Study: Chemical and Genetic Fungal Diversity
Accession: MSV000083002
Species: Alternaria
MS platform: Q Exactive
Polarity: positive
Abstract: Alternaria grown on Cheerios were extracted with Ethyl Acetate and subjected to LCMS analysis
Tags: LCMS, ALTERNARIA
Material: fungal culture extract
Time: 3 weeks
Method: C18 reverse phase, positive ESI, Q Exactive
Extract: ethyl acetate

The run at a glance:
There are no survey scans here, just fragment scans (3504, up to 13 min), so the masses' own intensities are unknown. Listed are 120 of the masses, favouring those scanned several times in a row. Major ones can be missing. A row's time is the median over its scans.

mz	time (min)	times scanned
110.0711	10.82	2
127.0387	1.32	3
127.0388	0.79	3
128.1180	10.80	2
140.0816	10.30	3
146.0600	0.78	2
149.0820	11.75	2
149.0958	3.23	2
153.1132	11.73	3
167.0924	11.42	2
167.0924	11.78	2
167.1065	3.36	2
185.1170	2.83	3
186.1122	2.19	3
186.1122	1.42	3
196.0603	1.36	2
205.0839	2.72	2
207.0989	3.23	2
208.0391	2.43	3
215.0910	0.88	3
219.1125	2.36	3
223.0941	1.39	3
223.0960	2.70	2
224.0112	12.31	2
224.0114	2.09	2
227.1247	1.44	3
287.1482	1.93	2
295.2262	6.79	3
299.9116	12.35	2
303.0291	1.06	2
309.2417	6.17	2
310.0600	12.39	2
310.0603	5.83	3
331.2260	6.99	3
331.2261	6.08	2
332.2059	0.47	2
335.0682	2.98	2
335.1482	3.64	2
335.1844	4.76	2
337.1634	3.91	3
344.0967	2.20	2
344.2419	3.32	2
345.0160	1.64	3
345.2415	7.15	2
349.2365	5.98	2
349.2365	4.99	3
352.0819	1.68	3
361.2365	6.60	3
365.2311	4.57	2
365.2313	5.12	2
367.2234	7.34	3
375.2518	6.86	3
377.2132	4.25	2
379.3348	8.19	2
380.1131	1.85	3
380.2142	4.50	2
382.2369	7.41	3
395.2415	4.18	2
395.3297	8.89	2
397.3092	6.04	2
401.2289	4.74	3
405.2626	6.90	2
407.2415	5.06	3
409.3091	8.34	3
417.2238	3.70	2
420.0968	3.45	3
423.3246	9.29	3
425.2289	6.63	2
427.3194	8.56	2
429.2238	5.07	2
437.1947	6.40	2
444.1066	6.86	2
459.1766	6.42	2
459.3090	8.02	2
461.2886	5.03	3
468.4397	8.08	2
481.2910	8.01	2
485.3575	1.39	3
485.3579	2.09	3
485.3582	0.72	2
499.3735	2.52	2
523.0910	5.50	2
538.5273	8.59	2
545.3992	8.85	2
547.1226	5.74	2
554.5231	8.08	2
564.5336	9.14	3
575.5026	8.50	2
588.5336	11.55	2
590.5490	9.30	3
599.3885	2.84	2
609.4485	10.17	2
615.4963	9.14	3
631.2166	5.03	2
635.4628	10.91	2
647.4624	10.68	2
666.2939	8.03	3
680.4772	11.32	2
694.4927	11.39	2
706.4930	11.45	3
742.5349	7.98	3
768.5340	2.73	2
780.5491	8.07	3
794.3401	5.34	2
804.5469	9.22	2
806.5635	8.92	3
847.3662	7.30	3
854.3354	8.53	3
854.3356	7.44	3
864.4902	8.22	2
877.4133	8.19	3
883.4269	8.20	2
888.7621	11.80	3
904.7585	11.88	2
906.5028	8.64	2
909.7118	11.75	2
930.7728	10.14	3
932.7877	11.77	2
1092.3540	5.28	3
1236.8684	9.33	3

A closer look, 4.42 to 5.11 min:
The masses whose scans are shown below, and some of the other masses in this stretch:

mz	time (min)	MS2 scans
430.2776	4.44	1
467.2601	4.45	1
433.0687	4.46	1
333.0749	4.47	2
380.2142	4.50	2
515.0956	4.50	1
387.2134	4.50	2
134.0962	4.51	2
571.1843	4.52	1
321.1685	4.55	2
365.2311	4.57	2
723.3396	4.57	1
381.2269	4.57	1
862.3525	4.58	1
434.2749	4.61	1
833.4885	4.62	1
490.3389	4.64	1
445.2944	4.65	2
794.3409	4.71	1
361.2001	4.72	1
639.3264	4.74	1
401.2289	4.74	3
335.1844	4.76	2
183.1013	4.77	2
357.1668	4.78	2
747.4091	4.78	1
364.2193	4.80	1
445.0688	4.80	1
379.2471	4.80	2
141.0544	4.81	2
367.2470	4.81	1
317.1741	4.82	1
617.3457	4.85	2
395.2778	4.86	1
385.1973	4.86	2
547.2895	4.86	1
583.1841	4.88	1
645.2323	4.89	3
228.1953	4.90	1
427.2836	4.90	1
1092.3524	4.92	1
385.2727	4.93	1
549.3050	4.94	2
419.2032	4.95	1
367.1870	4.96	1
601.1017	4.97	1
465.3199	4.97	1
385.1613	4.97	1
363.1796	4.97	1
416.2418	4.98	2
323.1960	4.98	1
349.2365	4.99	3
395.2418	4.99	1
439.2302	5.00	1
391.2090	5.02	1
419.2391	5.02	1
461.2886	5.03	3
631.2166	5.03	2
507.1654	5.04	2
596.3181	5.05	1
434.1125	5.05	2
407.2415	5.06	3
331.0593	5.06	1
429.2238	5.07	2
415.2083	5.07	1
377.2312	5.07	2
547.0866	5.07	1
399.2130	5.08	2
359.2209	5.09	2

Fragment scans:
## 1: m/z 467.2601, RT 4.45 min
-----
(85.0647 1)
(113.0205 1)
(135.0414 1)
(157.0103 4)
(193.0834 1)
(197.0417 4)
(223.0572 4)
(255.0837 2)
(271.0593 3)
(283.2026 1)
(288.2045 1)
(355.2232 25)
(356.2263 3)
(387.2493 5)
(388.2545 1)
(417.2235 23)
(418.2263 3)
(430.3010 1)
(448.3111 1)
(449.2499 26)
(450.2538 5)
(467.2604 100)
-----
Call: C23H40NaO8+; most likely C23H40O8 as [M+Na]+. No structure assigned. Confidence 0.92.
Peak formulas, by exact mass:
  113.0205: C3H6NaO3+
  157.0103: C4H6NaO5+
  193.0834: C9H14NaO3+
  197.0417: C7H10NaO5+
  223.0572: C9H12NaO5+
  255.0837: C10H16NaO6+
  283.2026: C18H28NaO+ (C5H12O7 lost)
  387.2493: C22H36NaO4+ (CH4O4 lost)
  449.2499: C23H38NaO7+ (H2O lost)
  467.2604: precursor

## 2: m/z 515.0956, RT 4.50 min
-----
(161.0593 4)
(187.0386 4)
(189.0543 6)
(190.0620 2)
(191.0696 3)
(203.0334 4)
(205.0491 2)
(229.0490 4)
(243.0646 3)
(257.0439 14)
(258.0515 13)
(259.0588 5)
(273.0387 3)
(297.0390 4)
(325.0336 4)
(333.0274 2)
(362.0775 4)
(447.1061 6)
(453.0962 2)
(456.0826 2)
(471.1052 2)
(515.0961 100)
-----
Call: Ion formula C28H19O10+; adduct and structure open. Confidence 0.99.
Peak formulas, by exact mass:
  161.0593: C10H9O2+
  187.0386: C11H7O3+
  189.0543: C11H9O3+
  190.0620: C11H10O3+•
  203.0334: C11H7O4+
  205.0491: C11H9O4+
  229.0490: C13H9O4+
  243.0646: C14H11O4+
  257.0439: C14H9O5+
  258.0515: C14H10O5+•
  259.0588: C14H11O5+
  273.0387: C14H9O6+
  297.0390: C16H9O6+
  325.0336: C17H9O7+ (C11H10O3 lost)
  362.0775: C21H14O6+•
  453.0962: C27H17O7+ (CH2O3 lost)
  456.0826: C26H16O8+•
  471.1052: C27H19O8+ (CO2 lost)
  515.0961: precursor

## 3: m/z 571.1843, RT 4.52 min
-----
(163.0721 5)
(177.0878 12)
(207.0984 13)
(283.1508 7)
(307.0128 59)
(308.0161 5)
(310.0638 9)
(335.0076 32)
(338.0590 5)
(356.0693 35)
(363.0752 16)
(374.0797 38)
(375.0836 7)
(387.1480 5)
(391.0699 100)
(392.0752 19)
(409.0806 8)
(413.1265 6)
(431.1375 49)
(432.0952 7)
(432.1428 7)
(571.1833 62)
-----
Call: Level 4: C28H24FN8O5+.
Peak formulas, by exact mass:
  163.0721: C6H7N6+
  177.0878: C7H9N6+
  207.0984: C8H11N6O+
  413.1265: C21H14FN8O+ (C7H10O4 lost)
  431.1375: C21H16FN8O2+ (C7H8O3 lost)
  571.1833: precursor

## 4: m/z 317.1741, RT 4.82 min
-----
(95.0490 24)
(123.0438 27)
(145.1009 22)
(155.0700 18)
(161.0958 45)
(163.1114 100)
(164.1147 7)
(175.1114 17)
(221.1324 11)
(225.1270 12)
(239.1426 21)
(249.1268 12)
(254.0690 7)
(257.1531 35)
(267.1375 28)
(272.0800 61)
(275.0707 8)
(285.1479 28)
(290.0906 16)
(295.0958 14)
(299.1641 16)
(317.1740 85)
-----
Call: Ion formula C19H25O4+; adduct and structure open. Confidence 0.99.
Peak formulas, by exact mass:
  95.0490: C6H7O+
  123.0438: C7H7O2+ (C12H18O2 lost)
  145.1009: C11H13+ (C8H12O4 lost)
  155.0700: C8H11O3+ (C11H14O lost)
  161.0958: C11H13O+ (C8H12O3 lost)
  163.1114: C11H15O+ (C8H10O3 lost)
  175.1114: C12H15O+ (C7H10O3 lost)
  221.1324: C17H17+
  225.1270: C16H17O+ (C3H8O3 lost)
  239.1426: C17H19O+ (C2H6O3 lost)
  249.1268: C18H17O+
  257.1531: C17H21O2+ (C2H4O2 lost)
  267.1375: C18H19O2+
  285.1479: C18H21O3+ (CH4O lost)
  299.1641: C19H23O3+ (H2O lost)
  317.1740: precursor

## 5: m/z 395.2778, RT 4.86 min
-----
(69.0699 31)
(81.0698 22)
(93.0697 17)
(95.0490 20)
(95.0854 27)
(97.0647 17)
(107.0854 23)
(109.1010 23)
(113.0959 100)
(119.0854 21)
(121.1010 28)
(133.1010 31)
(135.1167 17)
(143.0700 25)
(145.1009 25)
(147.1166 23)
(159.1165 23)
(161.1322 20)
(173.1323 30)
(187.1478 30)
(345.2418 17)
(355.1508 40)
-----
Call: Ion formula probably C23H39O5+. Confidence 0.63.
Peak formulas, by exact mass:
  69.0699: C5H9+
  81.0698: C6H9+
  93.0697: C7H9+
  95.0490: C6H7O+
  95.0854: C7H11+
  97.0647: C6H9O+
  107.0854: C8H11+
  109.1010: C8H13+
  113.0959: C7H13O+
  119.0854: C9H11+
  121.1010: C9H13+
  133.1010: C10H13+
  135.1167: C10H15+
  143.0700: C7H11O3+
  145.1009: C11H13+
  147.1166: C11H15+
  159.1165: C12H15+
  161.1322: C12H17+
  173.1323: C13H17+
  187.1478: C14H19+
  345.2418: C22H33O3+

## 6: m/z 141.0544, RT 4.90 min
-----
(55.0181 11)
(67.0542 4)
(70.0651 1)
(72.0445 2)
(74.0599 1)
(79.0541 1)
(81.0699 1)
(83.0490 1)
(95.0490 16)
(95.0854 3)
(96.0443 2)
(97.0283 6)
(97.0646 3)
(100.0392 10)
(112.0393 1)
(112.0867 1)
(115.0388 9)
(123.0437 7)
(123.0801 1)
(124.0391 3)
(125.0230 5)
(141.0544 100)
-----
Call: C7H9O3+; most likely C7H8O3 as [M+H]+. No structure assigned. Confidence 0.92.
Peak formulas, by exact mass:
  55.0181: C3H3O+ (C4H6O2 lost)
  67.0542: C5H7+ (C2H2O3 lost)
  79.0541: C6H7+ (CH2O3 lost)
  83.0490: C5H7O+ (C2H2O2 lost)
  95.0490: C6H7O+ (CH2O2 lost)
  97.0283: C5H5O2+ (C2H4O lost)
  97.0646: C6H9O+ (CO2 lost)
  115.0388: C5H7O3+ (C2H2 lost)
  123.0437: C7H7O2+ (H2O lost)
  125.0230: C6H5O3+ (CH4 lost)
  141.0544: precursor

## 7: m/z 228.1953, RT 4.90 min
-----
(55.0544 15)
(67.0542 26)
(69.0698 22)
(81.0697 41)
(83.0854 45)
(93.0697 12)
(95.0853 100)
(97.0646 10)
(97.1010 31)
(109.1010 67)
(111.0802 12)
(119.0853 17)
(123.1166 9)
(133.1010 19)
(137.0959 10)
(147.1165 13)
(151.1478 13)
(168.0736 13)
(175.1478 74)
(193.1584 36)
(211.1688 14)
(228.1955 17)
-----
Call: Ion formula C13H26NO2+; adduct and structure open. Confidence 1.00.
Peak formulas, by exact mass:
  55.0544: C4H7+ (C9H19NO2 lost)
  67.0542: C5H7+ (C8H19NO2 lost)
  69.0698: C5H9+ (C8H17NO2 lost)
  81.0697: C6H9+ (C7H17NO2 lost)
  83.0854: C6H11+ (C7H15NO2 lost)
  93.0697: C7H9+
  95.0853: C7H11+ (C6H15NO2 lost)
  97.0646: C6H9O+ (C7H17NO lost)
  97.1010: C7H13+ (C6H13NO2 lost)
  109.1010: C8H13+ (C5H13NO2 lost)
  111.0802: C7H11O+ (C6H15NO lost)
  119.0853: C9H11+
  123.1166: C9H15+ (C4H11NO2 lost)
  133.1010: C10H13+
  147.1165: C11H15+
  151.1478: C11H19+ (C2H7NO2 lost)
  175.1478: C13H19+ (2 H2O + NH3 lost)
  193.1584: C13H21O+ (H2O + NH3 lost)
  211.1688: C13H23O2+ (NH3 lost)
  228.1955: precursor

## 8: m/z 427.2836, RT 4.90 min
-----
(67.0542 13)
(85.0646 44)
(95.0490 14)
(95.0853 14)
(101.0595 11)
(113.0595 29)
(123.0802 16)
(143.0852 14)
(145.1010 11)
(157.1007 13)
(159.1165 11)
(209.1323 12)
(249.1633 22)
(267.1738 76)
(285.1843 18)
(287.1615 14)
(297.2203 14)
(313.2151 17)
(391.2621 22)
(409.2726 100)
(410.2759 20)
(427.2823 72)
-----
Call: Ion formula C27H39O4+; adduct and structure open. Confidence 1.00.
Peak formulas, by exact mass:
  67.0542: C5H7+
  85.0646: C5H9O+
  95.0490: C6H7O+
  95.0853: C7H11+
  101.0595: C5H9O2+
  113.0595: C6H9O2+
  123.0802: C8H11O+
  143.0852: C11H11+
  145.1010: C11H13+
  157.1007: C12H13+
  159.1165: C12H15+
  209.1323: C16H17+
  249.1633: C19H21+ (C8H18O4 lost)
  267.1738: C19H23O+ (C8H16O3 lost)
  285.1843: C19H25O2+ (C8H14O2 lost)
  297.2203: C21H29O+ (C6H10O3 lost)
  313.2151: C21H29O2+ (C6H10O2 lost)
  391.2621: C27H35O2+ (2 H2O lost)
  409.2726: C27H37O3+ (H2O lost)
  427.2823: precursor

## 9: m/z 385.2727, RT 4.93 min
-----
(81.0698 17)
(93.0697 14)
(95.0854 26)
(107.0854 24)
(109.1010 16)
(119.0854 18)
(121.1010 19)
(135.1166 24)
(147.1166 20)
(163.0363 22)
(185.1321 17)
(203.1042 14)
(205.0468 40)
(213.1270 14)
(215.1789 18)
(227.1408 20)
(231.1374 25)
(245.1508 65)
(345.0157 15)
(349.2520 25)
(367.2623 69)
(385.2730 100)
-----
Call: Ion formula C25H37O3+; adduct and structure open. Confidence 0.99.
Peak formulas, by exact mass:
  81.0698: C6H9+
  93.0697: C7H9+
  95.0854: C7H11+
  107.0854: C8H11+
  109.1010: C8H13+
  119.0854: C9H11+
  121.1010: C9H13+
  135.1166: C10H15+
  147.1166: C11H15+
  185.1321: C14H17+
  213.1270: C15H17O+ (C10H20O2 lost)
  215.1789: C16H23+ (C9H14O3 lost)
  231.1374: C15H19O2+ (C10H18O lost)
  349.2520: C25H33O+ (2 H2O lost)
  367.2623: C25H35O2+ (H2O lost)
  385.2730: precursor

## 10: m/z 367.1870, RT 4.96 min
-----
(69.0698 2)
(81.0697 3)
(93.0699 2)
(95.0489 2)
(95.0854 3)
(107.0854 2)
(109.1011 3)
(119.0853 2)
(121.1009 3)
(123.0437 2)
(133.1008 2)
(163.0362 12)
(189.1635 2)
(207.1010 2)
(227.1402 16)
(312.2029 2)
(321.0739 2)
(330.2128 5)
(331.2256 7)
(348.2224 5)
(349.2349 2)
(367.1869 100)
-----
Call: C21H28NaO4+; most likely C21H28O4 as [M+Na]+. No structure assigned. Confidence 0.97.
Peak formulas, by exact mass:
  69.0698: C5H9+
  81.0697: C6H9+
  93.0699: C7H9+
  95.0489: C6H7O+
  95.0854: C7H11+
  107.0854: C8H11+
  109.1011: C8H13+
  119.0853: C9H11+
  121.1009: C9H13+
  123.0437: C7H7O2+
  133.1008: C10H13+
  163.0362: C7H8NaO3+
  189.1635: C14H21+ (C7H7NaO4 lost)
  207.1010: C12H15O3+ (C9H13NaO lost)
  227.1402: C14H20NaO+ (C7H8O3 lost)
  367.1869: precursor
Chance of each structure for C21H28O4 [M+Na]+:
  CC1CC(=O)C2=C(O1)OC1(C)CCC3C(C)(C)C=CC(=O)C3(C)C1C2 6%
  CC1CC2=C(CC3C(C)(CCC4C(C)(C)C=CC(=O)C43C)O2)C(=O)O1 4%
  CC(C=O)=CCCC(C)C1=CCC2(C)OC3=C(CC12)C(=O)CCC3O 3%
  none of these 87%

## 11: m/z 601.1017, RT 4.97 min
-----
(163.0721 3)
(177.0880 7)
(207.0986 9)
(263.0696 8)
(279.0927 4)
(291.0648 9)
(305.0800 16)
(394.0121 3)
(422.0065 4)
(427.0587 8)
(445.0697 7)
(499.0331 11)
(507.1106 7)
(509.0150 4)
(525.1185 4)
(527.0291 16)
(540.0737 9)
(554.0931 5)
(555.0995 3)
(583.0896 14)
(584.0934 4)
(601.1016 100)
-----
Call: Ion C27H15F2N8O7+; neutral C27H14F2N8O7, RDBE 24; structure open.
Peak formulas, by exact mass:
  583.0896: C27H13F2N8O6+ (H2O lost)
  601.1016: precursor

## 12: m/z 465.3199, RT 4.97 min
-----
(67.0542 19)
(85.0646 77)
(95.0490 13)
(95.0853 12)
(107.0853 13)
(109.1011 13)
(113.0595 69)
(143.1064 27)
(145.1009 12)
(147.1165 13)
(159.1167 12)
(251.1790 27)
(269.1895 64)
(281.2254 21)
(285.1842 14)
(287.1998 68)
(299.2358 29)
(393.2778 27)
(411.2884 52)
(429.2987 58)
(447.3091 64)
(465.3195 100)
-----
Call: Ion formula C27H45O6+; adduct and structure open. Confidence 0.99.
Peak formulas, by exact mass:
  67.0542: C5H7+
  85.0646: C5H9O+
  95.0490: C6H7O+
  95.0853: C7H11+
  107.0853: C8H11+
  109.1011: C8H13+
  113.0595: C6H9O2+
  143.1064: C8H15O2+
  145.1009: C11H13+
  147.1165: C11H15+
  159.1167: C12H15+
  251.1790: C19H23+
  287.1998: C19H27O2+ (C8H18O4 lost)
  299.2358: C21H31O+ (C6H14O5 lost)
  393.2778: C27H37O2+
  411.2884: C27H39O3+ (3 H2O lost)
  429.2987: C27H41O4+ (2 H2O lost)
  447.3091: C27H43O5+ (H2O lost)
  465.3195: precursor

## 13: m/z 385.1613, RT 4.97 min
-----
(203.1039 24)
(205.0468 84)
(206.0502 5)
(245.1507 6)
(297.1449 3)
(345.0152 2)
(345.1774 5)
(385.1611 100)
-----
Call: C20H26NaO6+; most likely C20H26O6 as [M+Na]+. No structure assigned. Confidence 0.98.
Peak formulas, by exact mass:
  203.1039: C11H16NaO2+ (C9H10O4 lost)
  205.0468: C9H10NaO4+ (C11H16O2 lost)
  245.1507: C14H22NaO2+ (C6H4O4 lost)
  385.1611: precursor

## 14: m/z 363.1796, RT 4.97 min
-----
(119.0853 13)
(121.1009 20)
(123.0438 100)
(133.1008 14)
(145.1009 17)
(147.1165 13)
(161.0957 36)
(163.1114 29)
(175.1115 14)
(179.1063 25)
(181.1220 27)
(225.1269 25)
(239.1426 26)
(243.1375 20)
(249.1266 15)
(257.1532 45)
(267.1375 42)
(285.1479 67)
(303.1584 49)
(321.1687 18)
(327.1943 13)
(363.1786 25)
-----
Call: Elutes with scan 13, and together they fit one molecule, C20H26O6, as [M+Na]+ there and [M+H]+ here. The ion is then C20H27O6+.
Peak formulas, by exact mass:
  119.0853: C9H11+
  121.1009: C9H13+
  123.0438: C7H7O2+
  133.1008: C10H13+
  145.1009: C11H13+
  147.1165: C11H15+
  161.0957: C11H13O+
  163.1114: C11H15O+
  175.1115: C12H15O+ (C8H12O5 lost)
  179.1063: C11H15O2+ (C9H12O4 lost)
  181.1220: C11H17O2+ (C9H10O4 lost)
  225.1269: C16H17O+ (C4H10O5 lost)
  239.1426: C17H19O+ (C3H8O5 lost)
  243.1375: C16H19O2+ (C4H8O4 lost)
  249.1266: C18H17O+
  257.1532: C17H21O2+ (C3H6O4 lost)
  267.1375: C18H19O2+
  285.1479: C18H21O3+ (C2H6O3 lost)
  303.1584: C18H23O4+ (C2H4O2 lost)
  321.1687: C18H25O5+ (C2H2O lost)
  363.1786: precursor

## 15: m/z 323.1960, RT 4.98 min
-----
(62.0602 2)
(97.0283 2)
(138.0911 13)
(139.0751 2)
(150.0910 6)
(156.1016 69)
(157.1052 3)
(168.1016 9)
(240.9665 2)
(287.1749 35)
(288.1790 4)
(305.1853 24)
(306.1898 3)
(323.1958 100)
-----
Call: Ion formula probably C17H27N2O4+. Confidence 0.82.
Peak formulas, by exact mass:
  138.0911: C8H12NO+ (C9H15NO3 lost)
  150.0910: C9H12NO+ (C8H15NO3 lost)
  156.1016: C8H14NO2+ (C9H13NO2 lost)
  168.1016: C9H14NO2+ (C8H13NO2 lost)
  287.1749: C17H23N2O2+ (2 H2O lost)
  305.1853: C17H25N2O3+ (H2O lost)
  323.1958: precursor

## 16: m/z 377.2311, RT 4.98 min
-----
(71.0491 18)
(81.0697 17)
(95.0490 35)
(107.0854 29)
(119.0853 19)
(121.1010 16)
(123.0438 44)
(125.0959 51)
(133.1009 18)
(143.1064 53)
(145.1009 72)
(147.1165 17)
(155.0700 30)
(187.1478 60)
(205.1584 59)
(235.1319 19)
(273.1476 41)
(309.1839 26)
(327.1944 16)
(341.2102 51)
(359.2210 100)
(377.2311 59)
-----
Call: Ion formula C22H33O5+; adduct and structure open. Confidence 1.00. Likely class: Prenol lipids.
Peak formulas, by exact mass:
  71.0491: C4H7O+
  81.0697: C6H9+
  95.0490: C6H7O+
  107.0854: C8H11+
  119.0853: C9H11+
  121.1010: C9H13+
  123.0438: C7H7O2+
  125.0959: C8H13O+
  133.1009: C10H13+
  143.1064: C8H15O2+
  145.1009: C11H13+
  147.1165: C11H15+
  155.0700: C8H11O3+
  187.1478: C14H19+ (C8H14O5 lost)
  205.1584: C14H21O+ (C8H12O4 lost)
  235.1319: C14H19O3+ (C8H14O2 lost)
  273.1476: C17H21O3+ (C5H12O2 lost)
  309.1839: C21H25O2+
  327.1944: C21H27O3+
  341.2102: C22H29O3+ (2 H2O lost)
  359.2210: C22H31O4+ (H2O lost)
  377.2311: precursor

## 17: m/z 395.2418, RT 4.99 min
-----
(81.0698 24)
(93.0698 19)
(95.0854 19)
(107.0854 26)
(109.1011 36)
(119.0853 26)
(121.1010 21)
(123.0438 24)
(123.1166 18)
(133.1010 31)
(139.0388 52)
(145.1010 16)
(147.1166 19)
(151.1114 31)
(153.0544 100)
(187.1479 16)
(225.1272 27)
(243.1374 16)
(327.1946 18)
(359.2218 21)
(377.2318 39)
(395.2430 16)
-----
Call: Ion formula C22H35O6+; adduct and structure open. Confidence 1.00.
Peak formulas, by exact mass:
  81.0698: C6H9+
  93.0698: C7H9+
  95.0854: C7H11+
  107.0854: C8H11+
  109.1011: C8H13+
  119.0853: C9H11+
  121.1010: C9H13+
  123.0438: C7H7O2+
  123.1166: C9H15+
  133.1010: C10H13+
  139.0388: C7H7O3+
  145.1010: C11H13+
  147.1166: C11H15+
  151.1114: C10H15O+
  153.0544: C8H9O3+
  187.1479: C14H19+
  327.1946: C21H27O3+
  359.2218: C22H31O4+ (2 H2O lost)
  377.2318: C22H33O5+ (H2O lost)
  395.2430: precursor

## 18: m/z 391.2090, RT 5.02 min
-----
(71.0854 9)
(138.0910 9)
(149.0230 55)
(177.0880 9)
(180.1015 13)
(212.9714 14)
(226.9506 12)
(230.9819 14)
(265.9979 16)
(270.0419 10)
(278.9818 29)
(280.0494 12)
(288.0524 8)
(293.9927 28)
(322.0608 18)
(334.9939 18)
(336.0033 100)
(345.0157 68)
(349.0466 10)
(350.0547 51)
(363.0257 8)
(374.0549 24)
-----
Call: Reads as metal adduct ion. Confidence 0.53.

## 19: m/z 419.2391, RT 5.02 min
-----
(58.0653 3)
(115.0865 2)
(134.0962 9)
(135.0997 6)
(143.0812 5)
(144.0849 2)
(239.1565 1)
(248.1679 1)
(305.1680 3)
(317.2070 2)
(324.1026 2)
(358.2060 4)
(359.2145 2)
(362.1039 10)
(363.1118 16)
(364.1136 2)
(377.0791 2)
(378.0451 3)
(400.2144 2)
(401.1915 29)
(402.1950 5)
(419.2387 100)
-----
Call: Ion formula C22H36NaO6+; adduct and structure open. A better scan would help confirm this.

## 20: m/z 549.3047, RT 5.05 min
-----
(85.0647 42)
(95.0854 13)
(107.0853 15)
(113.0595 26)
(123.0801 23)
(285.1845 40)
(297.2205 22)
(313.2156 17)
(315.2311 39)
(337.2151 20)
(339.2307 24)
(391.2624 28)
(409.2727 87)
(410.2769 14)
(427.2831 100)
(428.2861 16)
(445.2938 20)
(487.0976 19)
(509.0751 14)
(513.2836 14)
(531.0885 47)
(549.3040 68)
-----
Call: Neutral losses: 2 H2O to 513.2836. Small ions: 123.0801 C8H11O+, 113.0595 C6H9O2+, 107.0853 C8H11+, 95.0854 C7H11+, 85.0647 C5H9O+.

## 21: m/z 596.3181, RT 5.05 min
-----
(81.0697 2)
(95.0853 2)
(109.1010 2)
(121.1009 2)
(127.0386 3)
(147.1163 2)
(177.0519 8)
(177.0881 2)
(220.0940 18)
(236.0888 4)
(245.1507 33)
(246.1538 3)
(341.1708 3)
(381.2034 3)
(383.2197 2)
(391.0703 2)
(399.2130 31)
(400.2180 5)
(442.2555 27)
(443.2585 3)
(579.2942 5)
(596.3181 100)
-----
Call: Small ions: 147.1163 C11H15+, 127.0386 C6H7O3+, 121.1009 C9H13+, 109.1010 C8H13+, 95.0853 C7H11+, 81.0697 C6H9+.

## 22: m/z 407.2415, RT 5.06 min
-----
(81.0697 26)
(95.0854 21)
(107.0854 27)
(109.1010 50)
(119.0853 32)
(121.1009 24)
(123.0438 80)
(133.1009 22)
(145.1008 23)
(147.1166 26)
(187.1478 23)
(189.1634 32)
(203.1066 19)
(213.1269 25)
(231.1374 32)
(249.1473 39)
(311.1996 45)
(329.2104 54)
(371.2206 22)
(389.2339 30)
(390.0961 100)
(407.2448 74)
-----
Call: Neutral losses: 2 H2O to 371.2206. Small ions: 147.1166 C11H15+, 145.1008 C11H13+, 133.1009 C10H13+, 123.0438 C7H7O2+, 121.1009 C9H13+, 119.0853 C9H11+, 109.1010 C8H13+, 107.0854 C8H11+, 95.0854 C7H11+, 81.0697 C6H9+.

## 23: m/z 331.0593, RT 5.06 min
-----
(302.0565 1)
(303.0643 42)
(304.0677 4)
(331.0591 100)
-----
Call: Ion formula probably C20H11O5+. Confidence 0.78.
Peak formulas, by exact mass:
  303.0643: C19H11O4+ (CO lost)
  331.0591: precursor
Chance of each structure for C20H10O5 [M+H]+:
  O=C1C(O)=c2c(c3ccc(=O)c4c(O)ccc2c4-3)-c2cccc(O)c21 25%
  none of these 75%

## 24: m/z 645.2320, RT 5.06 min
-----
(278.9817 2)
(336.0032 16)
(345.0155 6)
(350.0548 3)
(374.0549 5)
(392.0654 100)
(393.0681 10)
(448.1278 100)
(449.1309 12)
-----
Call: Ion formula probably C33H39O13+. The selected precursor is its M+2 isotope peak.

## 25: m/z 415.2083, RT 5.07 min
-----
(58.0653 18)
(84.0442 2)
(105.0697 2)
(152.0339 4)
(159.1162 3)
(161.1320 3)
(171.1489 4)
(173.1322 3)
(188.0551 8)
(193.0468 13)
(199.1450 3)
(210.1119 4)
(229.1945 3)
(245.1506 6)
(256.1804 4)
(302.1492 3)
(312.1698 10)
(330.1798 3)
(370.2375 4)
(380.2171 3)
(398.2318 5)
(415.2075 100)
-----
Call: C22H32NaO6+; most likely C22H32O6 as [M+Na]+. No structure assigned.

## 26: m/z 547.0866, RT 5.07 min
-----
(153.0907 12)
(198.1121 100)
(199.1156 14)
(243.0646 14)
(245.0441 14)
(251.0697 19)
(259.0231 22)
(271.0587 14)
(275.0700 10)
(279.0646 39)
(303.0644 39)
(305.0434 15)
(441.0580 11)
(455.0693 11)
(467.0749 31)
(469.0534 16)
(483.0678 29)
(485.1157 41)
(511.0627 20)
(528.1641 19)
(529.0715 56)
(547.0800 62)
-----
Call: No annotation.

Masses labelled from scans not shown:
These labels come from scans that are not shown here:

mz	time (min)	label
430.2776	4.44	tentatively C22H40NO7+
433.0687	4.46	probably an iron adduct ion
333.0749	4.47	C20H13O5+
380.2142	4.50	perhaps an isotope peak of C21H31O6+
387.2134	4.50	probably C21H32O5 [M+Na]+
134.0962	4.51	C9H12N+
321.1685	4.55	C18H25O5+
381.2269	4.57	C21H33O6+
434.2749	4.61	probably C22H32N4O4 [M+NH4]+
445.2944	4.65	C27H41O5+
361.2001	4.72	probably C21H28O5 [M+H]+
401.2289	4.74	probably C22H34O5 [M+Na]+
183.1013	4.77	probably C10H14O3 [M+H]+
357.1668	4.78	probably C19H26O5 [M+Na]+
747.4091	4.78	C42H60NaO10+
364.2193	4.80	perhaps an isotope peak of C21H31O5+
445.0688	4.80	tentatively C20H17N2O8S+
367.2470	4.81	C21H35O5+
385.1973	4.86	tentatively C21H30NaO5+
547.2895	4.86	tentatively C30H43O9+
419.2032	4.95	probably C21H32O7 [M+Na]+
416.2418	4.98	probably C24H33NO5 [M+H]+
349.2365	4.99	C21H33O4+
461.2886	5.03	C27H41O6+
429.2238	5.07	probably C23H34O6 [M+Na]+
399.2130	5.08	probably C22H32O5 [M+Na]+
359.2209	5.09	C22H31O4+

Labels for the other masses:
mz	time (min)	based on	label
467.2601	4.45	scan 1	probably C23H40O8 [M+Na]+
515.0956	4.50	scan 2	C28H19O10+
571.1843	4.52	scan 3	C28H24FN8O5+
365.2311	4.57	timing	probably [M+H]+ of the molecule that gives 387.2134 (C21H32O5)
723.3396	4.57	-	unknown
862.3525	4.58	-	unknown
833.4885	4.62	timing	probably [2M+H]+ of the molecule that gives 434.2749 (C22H32N4O4)
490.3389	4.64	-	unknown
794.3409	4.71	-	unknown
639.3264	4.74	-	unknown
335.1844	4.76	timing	probably [M+H]+ of the molecule that gives 357.1668 (C19H26O5)
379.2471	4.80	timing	probably [M+H]+ of the molecule that gives 401.2289 (C22H34O5)
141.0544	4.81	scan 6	probably C7H8O3 [M+H]+
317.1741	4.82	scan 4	C19H25O4+
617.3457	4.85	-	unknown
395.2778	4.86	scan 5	tentatively C23H39O5+
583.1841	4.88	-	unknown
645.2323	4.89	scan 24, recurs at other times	perhaps an isotope peak of C33H39O13+ (perhaps background, or a peak's tail)
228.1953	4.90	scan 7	C13H26NO2+
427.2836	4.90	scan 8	C27H39O4+
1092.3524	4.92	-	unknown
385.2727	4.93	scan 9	C25H37O3+
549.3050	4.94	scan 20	unknown
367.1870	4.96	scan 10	probably C21H28O4 [M+Na]+
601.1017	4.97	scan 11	C27H15F2N8O7+
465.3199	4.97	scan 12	C27H45O6+
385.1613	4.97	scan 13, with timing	probably [M+Na]+ of the molecule that gives 363.1796 (C20H26O6)
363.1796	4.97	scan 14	probably C20H26O6 [M+H]+
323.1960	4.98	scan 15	tentatively C17H27N2O4+
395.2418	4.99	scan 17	C22H35O6+
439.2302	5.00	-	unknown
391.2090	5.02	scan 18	probably a metal adduct ion
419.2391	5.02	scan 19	probably C22H36NaO6+
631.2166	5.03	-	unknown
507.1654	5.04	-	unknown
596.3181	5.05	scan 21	unknown
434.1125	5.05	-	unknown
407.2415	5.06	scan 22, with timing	probably [M+H]+ of the molecule that gives 429.2238 (C23H34O6)
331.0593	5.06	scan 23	tentatively C20H11O5+
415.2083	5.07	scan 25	probably C22H32O6 [M+Na]+
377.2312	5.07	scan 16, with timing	probably [M+H]+ of the molecule that gives 399.2130 (C22H32O5)
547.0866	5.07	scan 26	unknown

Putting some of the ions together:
- At 4.50 min, 2 masses probably come from one molecule, C21H32O5: 387.2134 [M+Na]+ and 365.2311 [M+H]+.
- At 4.61 min, 2 masses probably come from one molecule, C22H32N4O4: 434.2749 [M+NH4]+ and 833.4885 [2M+H]+.
- At 4.74 min, 2 masses probably come from one molecule, C22H34O5: 401.2289 [M+Na]+ and 379.2471 [M+H]+.
- At 4.78 min, 2 masses probably come from one molecule, C19H26O5: 357.1668 [M+Na]+ and 335.1844 [M+H]+.
- At 4.97 min, 2 masses probably come from one molecule, C20H26O6: 363.1796 [M+H]+ and 385.1613 [M+Na]+.
- At 5.07 min, 2 masses probably come from one molecule, C23H34O6: 429.2238 [M+Na]+ and 407.2415 [M+H]+.
- At 5.08 min, 2 masses probably come from one molecule, C22H32O5: 399.2130 [M+Na]+ and 377.2312 [M+H]+.